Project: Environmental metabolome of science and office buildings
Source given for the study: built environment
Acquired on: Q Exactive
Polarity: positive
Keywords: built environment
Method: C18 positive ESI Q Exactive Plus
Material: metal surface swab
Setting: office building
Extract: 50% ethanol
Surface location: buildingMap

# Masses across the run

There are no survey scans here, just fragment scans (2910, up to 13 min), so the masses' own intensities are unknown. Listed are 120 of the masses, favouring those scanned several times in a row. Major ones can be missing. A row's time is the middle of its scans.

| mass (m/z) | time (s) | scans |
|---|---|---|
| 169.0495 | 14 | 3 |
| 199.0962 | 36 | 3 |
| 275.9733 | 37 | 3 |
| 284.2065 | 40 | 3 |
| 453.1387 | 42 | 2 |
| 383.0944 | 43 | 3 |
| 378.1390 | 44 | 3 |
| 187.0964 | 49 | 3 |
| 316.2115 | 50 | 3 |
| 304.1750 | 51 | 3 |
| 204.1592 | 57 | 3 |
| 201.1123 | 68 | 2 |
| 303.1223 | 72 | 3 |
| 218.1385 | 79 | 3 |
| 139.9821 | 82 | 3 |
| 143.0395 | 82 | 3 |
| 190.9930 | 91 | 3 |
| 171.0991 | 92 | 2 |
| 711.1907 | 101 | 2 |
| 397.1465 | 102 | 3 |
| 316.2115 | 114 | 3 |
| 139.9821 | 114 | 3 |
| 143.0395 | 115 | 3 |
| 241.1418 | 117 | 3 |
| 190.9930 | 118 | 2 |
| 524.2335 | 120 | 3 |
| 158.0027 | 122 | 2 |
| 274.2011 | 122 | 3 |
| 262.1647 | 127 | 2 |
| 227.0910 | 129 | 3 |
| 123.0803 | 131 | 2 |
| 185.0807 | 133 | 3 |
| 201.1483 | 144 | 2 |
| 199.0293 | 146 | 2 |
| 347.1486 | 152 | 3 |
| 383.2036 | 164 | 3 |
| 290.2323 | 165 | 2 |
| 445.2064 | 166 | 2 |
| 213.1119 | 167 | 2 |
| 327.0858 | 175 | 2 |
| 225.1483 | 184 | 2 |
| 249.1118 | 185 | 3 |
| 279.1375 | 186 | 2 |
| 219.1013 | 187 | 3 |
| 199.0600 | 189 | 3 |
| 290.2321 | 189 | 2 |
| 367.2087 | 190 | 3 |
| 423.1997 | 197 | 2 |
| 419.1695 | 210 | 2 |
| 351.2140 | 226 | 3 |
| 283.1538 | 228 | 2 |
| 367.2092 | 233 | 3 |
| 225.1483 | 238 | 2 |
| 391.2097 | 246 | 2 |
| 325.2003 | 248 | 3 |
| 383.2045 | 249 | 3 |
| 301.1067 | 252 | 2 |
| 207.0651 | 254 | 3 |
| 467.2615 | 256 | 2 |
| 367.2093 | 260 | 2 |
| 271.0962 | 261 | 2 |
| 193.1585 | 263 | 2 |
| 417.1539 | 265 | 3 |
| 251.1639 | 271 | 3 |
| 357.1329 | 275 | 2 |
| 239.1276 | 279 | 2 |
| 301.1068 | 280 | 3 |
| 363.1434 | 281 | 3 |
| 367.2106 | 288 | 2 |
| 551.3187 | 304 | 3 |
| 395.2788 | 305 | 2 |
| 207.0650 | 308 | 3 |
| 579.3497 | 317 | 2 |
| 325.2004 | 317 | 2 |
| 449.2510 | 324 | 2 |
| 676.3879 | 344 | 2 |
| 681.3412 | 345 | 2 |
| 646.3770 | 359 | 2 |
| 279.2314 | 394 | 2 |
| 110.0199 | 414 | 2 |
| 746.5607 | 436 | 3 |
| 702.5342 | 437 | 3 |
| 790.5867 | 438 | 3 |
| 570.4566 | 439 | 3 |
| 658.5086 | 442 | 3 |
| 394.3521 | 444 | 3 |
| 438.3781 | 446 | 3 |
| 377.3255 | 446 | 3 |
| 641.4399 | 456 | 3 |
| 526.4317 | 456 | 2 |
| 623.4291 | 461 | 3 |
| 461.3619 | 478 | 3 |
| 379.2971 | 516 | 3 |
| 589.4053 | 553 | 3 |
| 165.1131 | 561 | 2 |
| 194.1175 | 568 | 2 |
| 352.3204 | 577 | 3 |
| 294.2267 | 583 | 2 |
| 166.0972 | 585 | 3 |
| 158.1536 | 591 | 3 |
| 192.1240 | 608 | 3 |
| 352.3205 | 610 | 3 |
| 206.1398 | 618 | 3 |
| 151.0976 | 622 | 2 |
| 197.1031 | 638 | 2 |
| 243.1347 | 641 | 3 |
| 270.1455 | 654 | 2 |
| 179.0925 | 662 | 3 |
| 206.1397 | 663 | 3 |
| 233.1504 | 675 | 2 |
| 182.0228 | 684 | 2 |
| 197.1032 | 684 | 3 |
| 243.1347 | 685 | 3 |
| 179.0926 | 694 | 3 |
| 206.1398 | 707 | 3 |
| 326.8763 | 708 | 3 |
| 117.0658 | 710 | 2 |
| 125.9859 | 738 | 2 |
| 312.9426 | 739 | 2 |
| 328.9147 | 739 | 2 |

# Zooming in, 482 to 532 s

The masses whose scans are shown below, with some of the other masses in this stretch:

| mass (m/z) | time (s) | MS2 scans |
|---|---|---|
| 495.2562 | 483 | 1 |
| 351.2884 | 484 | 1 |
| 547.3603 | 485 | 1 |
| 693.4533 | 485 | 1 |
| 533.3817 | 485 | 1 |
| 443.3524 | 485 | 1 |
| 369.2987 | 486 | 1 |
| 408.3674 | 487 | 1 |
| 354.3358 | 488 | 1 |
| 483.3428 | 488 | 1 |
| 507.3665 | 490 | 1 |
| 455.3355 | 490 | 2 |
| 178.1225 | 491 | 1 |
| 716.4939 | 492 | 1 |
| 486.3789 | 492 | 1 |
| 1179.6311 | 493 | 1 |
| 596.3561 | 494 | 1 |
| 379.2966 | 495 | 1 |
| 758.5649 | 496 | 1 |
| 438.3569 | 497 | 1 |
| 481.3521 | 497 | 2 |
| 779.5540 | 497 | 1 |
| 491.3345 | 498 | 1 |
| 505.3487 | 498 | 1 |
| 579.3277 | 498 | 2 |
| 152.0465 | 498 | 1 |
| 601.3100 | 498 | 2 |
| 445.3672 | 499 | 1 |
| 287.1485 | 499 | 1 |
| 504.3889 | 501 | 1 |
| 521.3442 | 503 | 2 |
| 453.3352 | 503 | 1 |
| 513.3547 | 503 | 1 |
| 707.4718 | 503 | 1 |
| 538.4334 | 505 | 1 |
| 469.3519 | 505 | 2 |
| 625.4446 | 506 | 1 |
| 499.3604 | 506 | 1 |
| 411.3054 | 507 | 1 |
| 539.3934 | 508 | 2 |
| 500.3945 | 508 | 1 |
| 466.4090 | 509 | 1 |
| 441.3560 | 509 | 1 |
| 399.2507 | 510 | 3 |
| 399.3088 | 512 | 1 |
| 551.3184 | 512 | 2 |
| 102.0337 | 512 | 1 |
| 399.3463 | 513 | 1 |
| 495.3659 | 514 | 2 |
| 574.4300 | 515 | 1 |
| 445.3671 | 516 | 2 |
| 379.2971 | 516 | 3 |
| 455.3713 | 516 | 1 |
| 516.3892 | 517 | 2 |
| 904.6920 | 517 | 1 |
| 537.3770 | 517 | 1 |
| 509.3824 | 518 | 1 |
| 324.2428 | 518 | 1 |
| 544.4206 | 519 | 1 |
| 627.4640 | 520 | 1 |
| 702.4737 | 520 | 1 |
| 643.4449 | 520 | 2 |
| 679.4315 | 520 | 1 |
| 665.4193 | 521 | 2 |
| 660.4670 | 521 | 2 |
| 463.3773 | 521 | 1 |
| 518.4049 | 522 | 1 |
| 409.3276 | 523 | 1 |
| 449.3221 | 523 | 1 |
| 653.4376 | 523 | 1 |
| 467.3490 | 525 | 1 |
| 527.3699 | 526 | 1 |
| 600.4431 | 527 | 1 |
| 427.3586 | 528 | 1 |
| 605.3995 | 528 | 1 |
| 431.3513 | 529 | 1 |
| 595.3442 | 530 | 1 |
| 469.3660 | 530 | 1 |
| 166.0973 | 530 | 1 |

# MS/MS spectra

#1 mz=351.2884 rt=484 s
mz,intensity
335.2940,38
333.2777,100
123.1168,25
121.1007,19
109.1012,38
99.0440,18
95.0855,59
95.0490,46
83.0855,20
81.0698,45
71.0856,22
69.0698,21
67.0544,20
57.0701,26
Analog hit: 8-hydroxy-8-(3-octyloxiran-2-yl)octanoic acid | CCCCCCCCC1OC1C(O)CCCCCCC(=O)O | [M+H-H2O]+ | delta +54.0470 | +C4H6. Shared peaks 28, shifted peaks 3. That gives C22H39O3+. The scaffold is a hypothesis.
Peak formulas, by exact mass: 57.0701: C4H9+ | 67.0544: C5H7+ | 69.0698: C5H9+ | 71.0856: C5H11+ | 81.0698: C6H9+ | 83.0855: C6H11+ | 95.0855: C7H11+ | 109.1012: C8H13+ | 123.1168: C9H15+ | 333.2777: C22H37O2+

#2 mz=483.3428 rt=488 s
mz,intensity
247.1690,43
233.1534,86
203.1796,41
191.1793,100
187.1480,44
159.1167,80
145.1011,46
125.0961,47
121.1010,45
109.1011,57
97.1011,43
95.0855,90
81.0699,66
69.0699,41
Composition C29H48NaO4+; not identified further. This ion alone may not settle the call. Confidence 0.95.
Peak formulas, by exact mass: 69.0699: C5H9+ | 81.0699: C6H9+ | 95.0855: C7H11+ | 97.1011: C7H13+ | 109.1011: C8H13+ | 145.1011: C11H13+ | 159.1167: C12H15+ | 187.1480: C14H19+ | 191.1793: C14H23+ | 203.1796: C15H23+ | 233.1534: C15H21O2+ | 247.1690: C16H23O2+

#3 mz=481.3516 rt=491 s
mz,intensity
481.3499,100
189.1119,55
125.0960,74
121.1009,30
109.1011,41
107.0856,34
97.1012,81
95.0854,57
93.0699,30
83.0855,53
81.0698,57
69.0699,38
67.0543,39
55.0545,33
Tentative composition C28H49O6+. Confidence 0.81.
Peak formulas, by exact mass: 55.0545: C4H7+ | 67.0543: C5H7+ | 69.0699: C5H9+ | 81.0698: C6H9+ | 83.0855: C6H11+ | 93.0699: C7H9+ | 95.0854: C7H11+ | 97.1012: C7H13+ | 107.0856: C8H11+ | 109.1011: C8H13+ | 189.1119: C9H17O4+ | 481.3499: C28H49O6+ (precursor)

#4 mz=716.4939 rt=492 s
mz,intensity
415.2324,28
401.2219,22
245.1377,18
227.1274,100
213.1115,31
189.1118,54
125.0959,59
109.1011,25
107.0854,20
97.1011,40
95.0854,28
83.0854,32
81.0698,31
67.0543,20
C38H70NO11+; most likely C38H66O11 as [M+NH4]+. No structure assigned. Confidence 0.92.
Peak formulas, by exact mass: 67.0543: C5H7+ | 81.0698: C6H9+ | 83.0854: C6H11+ | 95.0854: C7H11+ | 97.1011: C7H13+ | 107.0854: C8H11+ | 109.1011: C8H13+ | 189.1118: C9H17O4+ | 213.1115: C11H17O4+ | 227.1274: C12H19O4+ | 245.1377: C12H21O5+ | 415.2324: C21H35O8+

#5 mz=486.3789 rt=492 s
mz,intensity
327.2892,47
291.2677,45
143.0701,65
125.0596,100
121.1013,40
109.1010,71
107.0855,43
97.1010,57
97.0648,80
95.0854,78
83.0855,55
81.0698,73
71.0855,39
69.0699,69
C27H52NO6+; most likely C27H48O6 as [M+NH4]+. No structure assigned. Confidence 0.94.
Peak formulas, by exact mass: 69.0699: C5H9+ | 71.0855: C5H11+ | 81.0698: C6H9+ | 83.0855: C6H11+ | 95.0854: C7H11+ | 97.0648: C6H9O+ | 97.1010: C7H13+ | 107.0855: C8H11+ | 109.1010: C8H13+ | 125.0596: C7H9O2+ | 143.0701: C7H11O3+ | 291.2677: C20H35O+ | 327.2892: C20H39O3+

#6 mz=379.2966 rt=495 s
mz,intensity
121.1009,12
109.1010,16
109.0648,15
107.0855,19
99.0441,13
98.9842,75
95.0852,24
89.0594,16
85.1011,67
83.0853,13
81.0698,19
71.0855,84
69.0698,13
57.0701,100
Low-mass fragments fit 109.1010 C8H13+, 109.0648 C7H9O+, 107.0855 C8H11+, 99.0441 C5H7O2+, 95.0852 C7H11+, 89.0594 C4H9O2+, 85.1011 C6H13+, 83.0853 C6H11+, 81.0698 C6H9+, 71.0855 C5H11+, 69.0698 C5H9+, 57.0701 C4H9+. Candidate ion formulas, none certain: C20H44O4P+ 0.13. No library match.

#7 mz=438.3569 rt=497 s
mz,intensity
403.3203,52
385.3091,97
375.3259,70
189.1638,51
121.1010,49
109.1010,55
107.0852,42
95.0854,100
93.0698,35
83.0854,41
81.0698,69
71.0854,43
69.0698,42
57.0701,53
Level 4: C26H48NO4+.
Peak formulas, by exact mass: 57.0701: C4H9+ | 69.0698: C5H9+ | 71.0854: C5H11+ | 81.0698: C6H9+ | 83.0854: C6H11+ | 93.0698: C7H9+ | 95.0854: C7H11+ | 107.0852: C8H11+ | 109.1010: C8H13+ | 189.1638: C14H21+ | 375.3259: C25H43O2+ | 385.3091: C26H41O2+ | 403.3203: C26H43O3+

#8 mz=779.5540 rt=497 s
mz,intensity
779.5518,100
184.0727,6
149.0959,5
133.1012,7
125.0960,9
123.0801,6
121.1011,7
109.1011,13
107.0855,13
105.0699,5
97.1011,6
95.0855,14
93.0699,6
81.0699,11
Low-mass fragments fit 149.0959 C10H13O+, 133.1012 C10H13+, 123.0801 C8H11O+, 109.1011 C8H13+, 107.0855 C8H11+, 105.0699 C8H9+, 97.1011 C7H13+, 95.0855 C7H11+, 93.0699 C7H9+, 81.0699 C6H9+. No formula scored well. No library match.

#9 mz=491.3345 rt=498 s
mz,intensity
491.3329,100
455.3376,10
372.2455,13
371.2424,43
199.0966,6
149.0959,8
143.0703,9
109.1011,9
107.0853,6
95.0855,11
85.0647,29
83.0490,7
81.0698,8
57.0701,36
Tentative composition C27H48NaO6+. This ion alone may not settle the call. Confidence 0.69.
Peak formulas, by exact mass: 57.0701: C4H9+ | 81.0698: C6H9+ | 83.0490: C5H7O+ | 85.0647: C5H9O+ | 95.0855: C7H11+ | 107.0853: C8H11+ | 109.1011: C8H13+ | 143.0703: C7H11O3+ | 149.0959: C10H13O+ | 199.0966: C10H15O4+ | 371.2424: C20H35O6+ | 455.3376: C26H47O6+ | 491.3329: C27H48NaO6+ (precursor)

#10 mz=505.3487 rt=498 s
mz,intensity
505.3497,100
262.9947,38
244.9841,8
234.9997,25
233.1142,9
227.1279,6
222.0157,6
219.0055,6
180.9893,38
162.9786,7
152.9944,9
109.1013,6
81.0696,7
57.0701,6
Low-mass fragments fit 109.1013 C8H13+, 81.0696 C6H9+, 57.0701 C4H9+. Candidate ion formulas, none certain: C28H50NaO6+ 0.11. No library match.

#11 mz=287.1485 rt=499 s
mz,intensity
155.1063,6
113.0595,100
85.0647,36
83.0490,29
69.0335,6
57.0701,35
[M+H]+ of C14H22O6; best candidate, uncertain: C=C(C)C(=O)OCCOCCOCCOC(=O)C(=C)C. Confidence 0.65.
Structure candidates for C14H22O6 [M+H]+, most likely first: 0.65 C=C(C)C(=O)OCCOCCOCCOC(=O)C(=C)C | 0.35 not listed
Peak formulas, by exact mass: 57.0701: C4H9+ | 69.0335: C4H5O+ | 83.0490: C5H7O+ | 85.0647: C5H9O+ | 113.0595: C6H9O2+ | 155.1063: C9H15O2+

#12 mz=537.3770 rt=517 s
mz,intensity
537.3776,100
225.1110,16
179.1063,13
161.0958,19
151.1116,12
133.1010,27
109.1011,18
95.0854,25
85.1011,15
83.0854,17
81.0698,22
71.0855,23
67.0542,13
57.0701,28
Tentative composition C29H54NaO7+.
Peak formulas, by exact mass: 57.0701: C4H9+ | 67.0542: C5H7+ | 71.0855: C5H11+ | 81.0698: C6H9+ | 83.0854: C6H11+ | 85.1011: C6H13+ | 95.0854: C7H11+ | 109.1011: C8H13+ | 133.1010: C10H13+ | 151.1116: C10H15O+ | 161.0958: C11H13O+ | 179.1063: C11H15O2+ | 225.1110: C12H17O4+ | 537.3776: C29H54NaO7+ (precursor)

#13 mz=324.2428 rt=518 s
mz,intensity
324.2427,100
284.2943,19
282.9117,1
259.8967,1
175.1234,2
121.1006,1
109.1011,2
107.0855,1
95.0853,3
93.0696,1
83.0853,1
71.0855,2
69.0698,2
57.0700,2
Tentative composition C21H30N3+.

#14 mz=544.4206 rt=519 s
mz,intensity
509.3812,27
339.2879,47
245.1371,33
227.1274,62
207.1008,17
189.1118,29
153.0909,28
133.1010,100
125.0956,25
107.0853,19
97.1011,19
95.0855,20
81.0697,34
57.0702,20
Tentative composition C30H58NO7+.
Peak formulas, by exact mass: 57.0702: C4H9+ | 81.0697: C6H9+ | 95.0855: C7H11+ | 97.1011: C7H13+ | 107.0853: C8H11+ | 133.1010: C10H13+ | 153.0909: C9H13O2+ | 189.1118: C9H17O4+ | 207.1008: C12H15O3+ | 227.1274: C12H19O4+ | 339.2879: C21H39O3+ | 509.3812: C30H53O6+

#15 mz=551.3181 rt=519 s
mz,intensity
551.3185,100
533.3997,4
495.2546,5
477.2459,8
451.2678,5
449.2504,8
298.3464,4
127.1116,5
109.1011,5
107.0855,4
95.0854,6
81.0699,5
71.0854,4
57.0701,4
C28H48NaO9+; most likely C28H48O9 as [M+Na]+. No structure assigned. A better scan would help confirm this. Confidence 0.81.
Peak formulas, by exact mass: 57.0701: C4H9+ | 71.0854: C5H11+ | 81.0699: C6H9+ | 95.0854: C7H11+ | 107.0855: C8H11+ | 109.1011: C8H13+ | 127.1116: C8H15O+ | 449.2504: C23H38NaO7+ | 477.2459: C24H38NaO8+ | 495.2546: C24H40NaO9+ | 551.3185: C28H48NaO9+ (precursor)

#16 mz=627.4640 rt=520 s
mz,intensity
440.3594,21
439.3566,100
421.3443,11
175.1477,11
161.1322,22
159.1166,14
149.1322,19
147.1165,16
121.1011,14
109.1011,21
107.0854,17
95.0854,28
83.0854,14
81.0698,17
C39H63O6+; most likely C39H62O6 as [M+H]+. No structure assigned. A better scan would help confirm this. Confidence 0.81.
Structure candidates for C39H62O6 [M+H]+, most likely first: 0.06 C=C(C)C1CCC2(C(=O)OCC)CCC3(C)C(CCC4C5(C)CCC(OC(=O)CC(C)(C)CC(=O)O)C(C)(C)C5CCC43C)C12 | 0.05 C=C(C)C1CCC2(C(=O)OCCC)CCC3(C)C(CCC4C5(C)CCC(OC(=O)CC(C)(C)C(=O)O)C(C)(C)C5CCC43C)C12 | 0.03 CC1(C)CCC2(C(=O)O)CCC3(C)C(=CCC4C5(C)CCC(OC(=O)CCCCCCCC(=O)O)C(C)(C)C5CCC43C)C2C1 (in silico) | 0.86 not listed
Peak formulas, by exact mass: 81.0698: C6H9+ | 83.0854: C6H11+ | 95.0854: C7H11+ | 107.0854: C8H11+ | 109.1011: C8H13+ | 147.1165: C11H15+ | 149.1322: C11H17+ | 159.1166: C12H15+ | 161.1322: C12H17+ | 175.1477: C13H19+ | 439.3566: C30H47O2+

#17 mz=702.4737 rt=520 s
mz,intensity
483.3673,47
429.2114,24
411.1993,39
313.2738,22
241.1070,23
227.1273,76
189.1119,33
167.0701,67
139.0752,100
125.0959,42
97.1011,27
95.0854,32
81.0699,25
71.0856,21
Low-mass fragments fit 97.1011 C7H13+, 95.0854 C7H11+, 81.0699 C6H9+, 71.0856 C5H11+. No formula scored well. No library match.

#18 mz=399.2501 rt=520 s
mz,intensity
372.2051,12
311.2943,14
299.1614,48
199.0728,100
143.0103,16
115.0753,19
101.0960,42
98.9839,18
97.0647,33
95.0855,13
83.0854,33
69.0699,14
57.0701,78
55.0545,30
Likely Tri(butoxyethyl)phosphate, CCCCOCCOP(=O)(OCCOCCCC)OCCOCCCC (C18H39O7P, [M+H]+). Confidence 0.76.
Structure candidates for C18H39O7P [M+H]+, most likely first: 0.76 Tri(butoxyethyl)phosphate, CCCCOCCOP(=O)(OCCOCCCC)OCCOCCCC | 0.24 not listed
Peak formulas, by exact mass: 55.0545: C4H7+ | 57.0701: C4H9+ from *CCCC | 69.0699: C5H9+ | 83.0854: C6H11+ | 95.0855: C7H11+ | 97.0647: C6H9O+ | 98.9839: H4O4P+ | 101.0960: C6H13O+ from *CCOCCCC | 115.0753: C6H11O2+ | 143.0103: C2H8O5P+ | 199.0728: C6H16O5P+ | 299.1614: C12H28O6P+ from *OP(=O)(OCCOCCCC)OCCOCCCC

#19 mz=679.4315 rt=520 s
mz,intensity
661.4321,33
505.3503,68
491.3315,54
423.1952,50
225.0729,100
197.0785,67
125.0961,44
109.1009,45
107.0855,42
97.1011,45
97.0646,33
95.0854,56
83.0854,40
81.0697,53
Low-mass fragments fit 109.1009 C8H13+, 107.0855 C8H11+, 97.1011 C7H13+, 97.0646 C6H9O+, 95.0854 C7H11+, 83.0854 C6H11+, 81.0697 C6H9+. No formula scored well. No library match.

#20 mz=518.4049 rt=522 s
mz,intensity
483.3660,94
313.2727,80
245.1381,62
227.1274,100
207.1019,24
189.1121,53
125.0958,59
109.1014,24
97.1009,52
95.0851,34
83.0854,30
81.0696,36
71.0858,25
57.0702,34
Tentative composition C28H56NO7+.
Peak formulas, by exact mass: 57.0702: C4H9+ | 71.0858: C5H11+ | 81.0696: C6H9+ | 83.0854: C6H11+ | 95.0851: C7H11+ | 97.1009: C7H13+ | 109.1014: C8H13+ | 189.1121: C9H17O4+ | 207.1019: C12H15O3+ | 227.1274: C12H19O4+ | 245.1381: C12H21O5+ | 313.2727: C19H37O3+ | 483.3660: C28H51O6+

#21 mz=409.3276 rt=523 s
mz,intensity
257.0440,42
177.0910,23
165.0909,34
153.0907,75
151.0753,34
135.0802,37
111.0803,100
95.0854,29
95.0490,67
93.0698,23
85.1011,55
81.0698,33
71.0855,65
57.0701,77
Low-mass fragments fit 151.0753 C9H11O2+, 135.0802 C9H11O+, 111.0803 C7H11O+, 95.0854 C7H11+, 95.0490 C6H7O+, 93.0698 C7H9+, 85.1011 C6H13+, 81.0698 C6H9+, 71.0855 C5H11+, 57.0701 C4H9+. No formula scored well. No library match.

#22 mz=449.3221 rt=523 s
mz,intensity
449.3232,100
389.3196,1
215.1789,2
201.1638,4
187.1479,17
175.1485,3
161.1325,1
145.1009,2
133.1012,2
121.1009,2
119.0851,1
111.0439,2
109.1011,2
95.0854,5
Tentative composition C25H46NaO5+. A better scan would help confirm this. Confidence 0.73.
Peak formulas, by exact mass: 95.0854: C7H11+ | 109.1011: C8H13+ | 111.0439: C6H7O2+ | 119.0851: C9H11+ | 133.1012: C10H13+ | 145.1009: C11H13+ | 161.1325: C12H17+ | 175.1485: C13H19+ | 187.1479: C14H19+ | 201.1638: C15H21+ | 215.1789: C16H23+ | 449.3232: C25H46NaO5+ (precursor)

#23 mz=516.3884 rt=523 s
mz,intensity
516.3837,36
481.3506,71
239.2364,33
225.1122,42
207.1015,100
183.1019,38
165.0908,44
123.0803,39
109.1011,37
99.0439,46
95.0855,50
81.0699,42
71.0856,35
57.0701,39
C28H54NO7+; most likely C28H50O7 as [M+NH4]+. No structure assigned. Confidence 0.80.
Peak formulas, by exact mass: 57.0701: C4H9+ | 71.0856: C5H11+ | 81.0699: C6H9+ | 95.0855: C7H11+ | 99.0439: C5H7O2+ | 109.1011: C8H13+ | 123.0803: C8H11O+ | 165.0908: C10H13O2+ | 183.1019: C10H15O3+ | 207.1015: C12H15O3+ | 225.1122: C12H17O4+ | 239.2364: C16H31O+ | 481.3506: C28H49O6+ | 516.3837: C28H54NO7+ (precursor)

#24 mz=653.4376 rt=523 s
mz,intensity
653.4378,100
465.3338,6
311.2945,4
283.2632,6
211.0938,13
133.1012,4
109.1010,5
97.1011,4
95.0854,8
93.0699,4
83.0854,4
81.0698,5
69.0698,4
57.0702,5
C38H62NaO7+; most likely C38H62O7 as [M+Na]+. No structure assigned. This ion alone may not settle the call. Confidence 0.85.
Peak formulas, by exact mass: 57.0702: C4H9+ | 69.0698: C5H9+ | 81.0698: C6H9+ | 83.0854: C6H11+ | 93.0699: C7H9+ | 95.0854: C7H11+ | 97.1011: C7H13+ | 109.1010: C8H13+ | 133.1012: C10H13+ | 211.0938: C9H16NaO4+ | 283.2632: C18H35O2+ | 311.2945: C20H39O2+ | 465.3338: C29H46NaO3+ | 653.4378: C38H62NaO7+ (precursor)

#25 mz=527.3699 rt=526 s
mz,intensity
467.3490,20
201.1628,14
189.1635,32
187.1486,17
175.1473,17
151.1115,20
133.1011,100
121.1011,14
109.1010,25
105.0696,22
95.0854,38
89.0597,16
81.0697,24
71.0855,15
Neutral losses: C2H4O2 to 467.3490. Low-mass fragments fit 151.1115 C10H15O+, 133.1011 C10H13+, 109.1010 C8H13+, 105.0696 C8H9+, 95.0854 C7H11+, 89.0597 C4H9O2+, 81.0697 C6H9+, 71.0855 C5H11+. Candidate ion formulas, none certain: C31H52NaO5+ 0.28; C28H51N2O7+ 0.14. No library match.

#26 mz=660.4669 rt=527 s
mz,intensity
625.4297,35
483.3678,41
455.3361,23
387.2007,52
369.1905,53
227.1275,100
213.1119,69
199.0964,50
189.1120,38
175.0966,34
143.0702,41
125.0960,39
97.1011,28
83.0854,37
Tentative composition C35H66NO10+.
Peak formulas, by exact mass: 83.0854: C6H11+ | 97.1011: C7H13+ | 143.0702: C7H11O3+ | 175.0966: C8H15O4+ | 189.1120: C9H17O4+ | 199.0964: C10H15O4+ | 213.1119: C11H17O4+ | 227.1275: C12H19O4+ | 387.2007: C19H31O8+ | 455.3361: C26H47O6+ | 483.3678: C28H51O6+ | 625.4297: C35H61O9+

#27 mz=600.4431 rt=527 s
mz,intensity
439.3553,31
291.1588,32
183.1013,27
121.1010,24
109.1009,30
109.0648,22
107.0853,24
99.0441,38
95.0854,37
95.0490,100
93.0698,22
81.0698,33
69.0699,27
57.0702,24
C33H62NO8+; most likely C33H58O8 as [M+NH4]+. No structure assigned. Confidence 0.74.
Peak formulas, by exact mass: 57.0702: C4H9+ | 69.0699: C5H9+ | 81.0698: C6H9+ | 93.0698: C7H9+ | 95.0490: C6H7O+ | 95.0854: C7H11+ | 99.0441: C5H7O2+ | 107.0853: C8H11+ | 109.0648: C7H9O+ | 109.1009: C8H13+ | 183.1013: C10H15O3+ | 291.1588: C17H23O4+ | 439.3553: C30H47O2+

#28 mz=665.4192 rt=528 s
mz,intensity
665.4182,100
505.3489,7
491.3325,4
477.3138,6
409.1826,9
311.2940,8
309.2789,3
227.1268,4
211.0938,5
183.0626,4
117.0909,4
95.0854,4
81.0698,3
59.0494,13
Appears at about the same time as scan 16, and together they fit one molecule, C39H62O6, as [M+H]+ there and [M+K]+ here. From this scan alone: Low-mass fragments fit 117.0909 C6H13O2+, 95.0854 C7H11+, 81.0698 C6H9+, 59.0494 C3H7O+. No formula scored well. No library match.

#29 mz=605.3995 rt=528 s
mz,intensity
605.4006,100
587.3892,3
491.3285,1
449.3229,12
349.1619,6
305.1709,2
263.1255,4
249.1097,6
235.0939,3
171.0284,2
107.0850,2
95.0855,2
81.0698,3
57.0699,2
Comes out with scan 27, and the two masses fit one molecule, C33H58O8, as [M+NH4]+ there and [M+Na]+ here. The ion is then C33H58NaO8+.
Peak formulas, by exact mass: 57.0699: C4H9+ | 81.0698: C6H9+ | 95.0855: C7H11+ | 107.0850: C8H11+ | 171.0284: C7H7O5+ | 235.0939: C11H16NaO4+ | 249.1097: C12H18NaO4+ | 263.1255: C13H20NaO4+ | 305.1709: C16H26NaO4+ | 349.1619: C17H26NaO6+ | 449.3229: C25H46NaO5+ | 587.3892: C33H56NaO7+ | 605.4006: C33H58NaO8+ (precursor)

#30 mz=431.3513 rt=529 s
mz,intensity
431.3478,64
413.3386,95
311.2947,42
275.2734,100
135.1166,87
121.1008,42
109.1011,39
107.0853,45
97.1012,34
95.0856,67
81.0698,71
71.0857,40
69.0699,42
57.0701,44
Low-mass fragments fit 135.1166 C10H15+, 109.1011 C8H13+, 107.0853 C8H11+, 97.1012 C7H13+, 95.0856 C7H11+, 81.0698 C6H9+, 71.0857 C5H11+, 69.0699 C5H9+, 57.0701 C4H9+. No formula scored well. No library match.

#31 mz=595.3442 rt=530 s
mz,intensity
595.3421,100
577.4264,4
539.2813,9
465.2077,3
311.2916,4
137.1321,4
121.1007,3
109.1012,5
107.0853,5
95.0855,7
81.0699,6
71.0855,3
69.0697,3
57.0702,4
Neutral losses: C4H8 to 539.2813. Low-mass fragments fit 137.1321 C10H17+, 109.1012 C8H13+, 107.0853 C8H11+, 95.0855 C7H11+, 81.0699 C6H9+, 71.0855 C5H11+, 69.0697 C5H9+, 57.0702 C4H9+. No formula scored well. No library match.

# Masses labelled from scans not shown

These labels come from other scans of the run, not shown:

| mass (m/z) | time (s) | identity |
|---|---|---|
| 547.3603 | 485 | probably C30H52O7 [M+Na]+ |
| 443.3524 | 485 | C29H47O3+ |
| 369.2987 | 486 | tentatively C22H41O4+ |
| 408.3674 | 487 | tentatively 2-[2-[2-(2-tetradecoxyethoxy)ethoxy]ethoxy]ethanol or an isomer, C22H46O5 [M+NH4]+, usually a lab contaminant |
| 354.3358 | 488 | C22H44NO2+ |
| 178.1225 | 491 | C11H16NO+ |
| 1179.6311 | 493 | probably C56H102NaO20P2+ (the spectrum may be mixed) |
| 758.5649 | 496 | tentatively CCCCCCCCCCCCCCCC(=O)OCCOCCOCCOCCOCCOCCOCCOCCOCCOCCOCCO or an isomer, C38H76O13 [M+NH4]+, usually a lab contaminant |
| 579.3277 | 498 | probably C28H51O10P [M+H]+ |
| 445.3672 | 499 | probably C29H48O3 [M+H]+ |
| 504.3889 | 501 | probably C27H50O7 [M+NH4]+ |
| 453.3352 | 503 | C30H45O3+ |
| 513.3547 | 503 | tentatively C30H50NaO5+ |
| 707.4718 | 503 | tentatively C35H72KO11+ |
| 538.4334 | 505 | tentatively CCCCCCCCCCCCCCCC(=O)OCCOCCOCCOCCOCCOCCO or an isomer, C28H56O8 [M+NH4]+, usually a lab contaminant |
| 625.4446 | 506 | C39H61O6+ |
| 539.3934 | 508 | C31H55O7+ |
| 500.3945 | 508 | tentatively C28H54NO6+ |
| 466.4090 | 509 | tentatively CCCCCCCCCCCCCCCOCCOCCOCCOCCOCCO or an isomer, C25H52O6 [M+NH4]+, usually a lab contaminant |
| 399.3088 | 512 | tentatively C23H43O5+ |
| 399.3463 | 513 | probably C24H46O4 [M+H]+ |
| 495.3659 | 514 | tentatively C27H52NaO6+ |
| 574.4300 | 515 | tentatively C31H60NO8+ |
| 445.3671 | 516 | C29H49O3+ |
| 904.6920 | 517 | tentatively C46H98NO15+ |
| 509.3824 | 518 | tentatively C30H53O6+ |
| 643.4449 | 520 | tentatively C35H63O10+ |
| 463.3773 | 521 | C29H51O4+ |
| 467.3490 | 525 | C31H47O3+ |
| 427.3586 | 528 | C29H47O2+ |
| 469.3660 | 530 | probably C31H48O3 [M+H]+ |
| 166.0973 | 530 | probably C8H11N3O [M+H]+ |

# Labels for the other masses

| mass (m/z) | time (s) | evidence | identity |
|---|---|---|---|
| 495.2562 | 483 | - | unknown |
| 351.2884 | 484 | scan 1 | C22H39O3+ |
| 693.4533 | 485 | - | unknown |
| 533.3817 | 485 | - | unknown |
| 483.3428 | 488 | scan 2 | probably C29H48NaO4+ |
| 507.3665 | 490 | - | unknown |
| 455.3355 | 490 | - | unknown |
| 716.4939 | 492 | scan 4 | probably C38H66O11 [M+NH4]+ |
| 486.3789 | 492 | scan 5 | probably C27H48O6 [M+NH4]+ |
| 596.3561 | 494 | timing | probably [M+NH4]+ of the molecule that gives 579.3277 (C28H51O10P) |
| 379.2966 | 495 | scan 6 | unknown |
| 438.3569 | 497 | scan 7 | C26H48NO4+ |
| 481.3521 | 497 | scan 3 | tentatively C28H49O6+ |
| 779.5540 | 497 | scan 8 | unknown |
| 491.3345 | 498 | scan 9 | tentatively C27H48NaO6+ |
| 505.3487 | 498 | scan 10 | unknown |
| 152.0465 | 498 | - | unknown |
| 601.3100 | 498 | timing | probably [M+Na]+ of the molecule that gives 579.3277 (C28H51O10P) |
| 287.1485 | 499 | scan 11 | tentatively C=C(C)C(=O)OCCOCCOCCOC(=O)C(=C)C, C14H22O6 [M+H]+, usually a lab contaminant |
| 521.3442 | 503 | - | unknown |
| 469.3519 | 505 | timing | probably [M+H-H2O]+ of the molecule that gives 504.3889 (C27H50O7) |
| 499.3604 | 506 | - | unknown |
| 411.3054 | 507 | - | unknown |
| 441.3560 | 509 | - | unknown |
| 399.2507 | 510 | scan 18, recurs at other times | likely Tri(butoxyethyl)phosphate, C18H39O7P [M+H]+, usually a lab contaminant (perhaps background, or a peak's tail) |
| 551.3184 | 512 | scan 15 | probably C28H48O9 [M+Na]+ |
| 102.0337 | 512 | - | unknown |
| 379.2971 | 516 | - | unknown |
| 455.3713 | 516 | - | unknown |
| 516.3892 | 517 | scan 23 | probably C28H50O7 [M+NH4]+ |
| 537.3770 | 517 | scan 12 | tentatively C29H54NaO7+ |
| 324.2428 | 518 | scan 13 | tentatively C21H30N3+ |
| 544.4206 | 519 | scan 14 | tentatively C30H58NO7+ |
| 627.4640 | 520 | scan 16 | probably C39H62O6 [M+H]+ |
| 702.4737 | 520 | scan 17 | unknown |
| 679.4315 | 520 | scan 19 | unknown |
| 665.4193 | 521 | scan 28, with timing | probably [M+K]+ of the molecule that gives 627.4640 (C39H62O6) |
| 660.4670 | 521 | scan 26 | tentatively C35H66NO10+ |
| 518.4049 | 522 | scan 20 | tentatively C28H56NO7+ |
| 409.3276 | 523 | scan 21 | unknown |
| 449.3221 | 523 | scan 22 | tentatively C25H46NaO5+ |
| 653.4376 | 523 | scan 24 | probably C38H62O7 [M+Na]+ |
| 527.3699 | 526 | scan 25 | unknown |
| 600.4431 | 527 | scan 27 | probably C33H58O8 [M+NH4]+ |
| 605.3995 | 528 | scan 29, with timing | probably [M+Na]+ of the molecule that gives 600.4431 (C33H58O8) |
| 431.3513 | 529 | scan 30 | unknown |
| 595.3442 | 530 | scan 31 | unknown |

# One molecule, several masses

- At 498 s, 3 masses probably come from one molecule, C28H51O10P: 579.3277 [M+H]+, 601.3100 [M+Na]+ and 596.3561 [M+NH4]+.
- At 501 s, 2 masses probably come from one molecule, C27H50O7: 504.3889 [M+NH4]+ and 469.3519 [M+H-H2O]+.
- At 520 s, 2 masses probably come from one molecule, C39H62O6: 627.4640 [M+H]+ and 665.4193 [M+K]+.
- At 527 s, 2 masses probably come from one molecule, C33H58O8: 600.4431 [M+NH4]+ and 605.3995 [M+Na]+.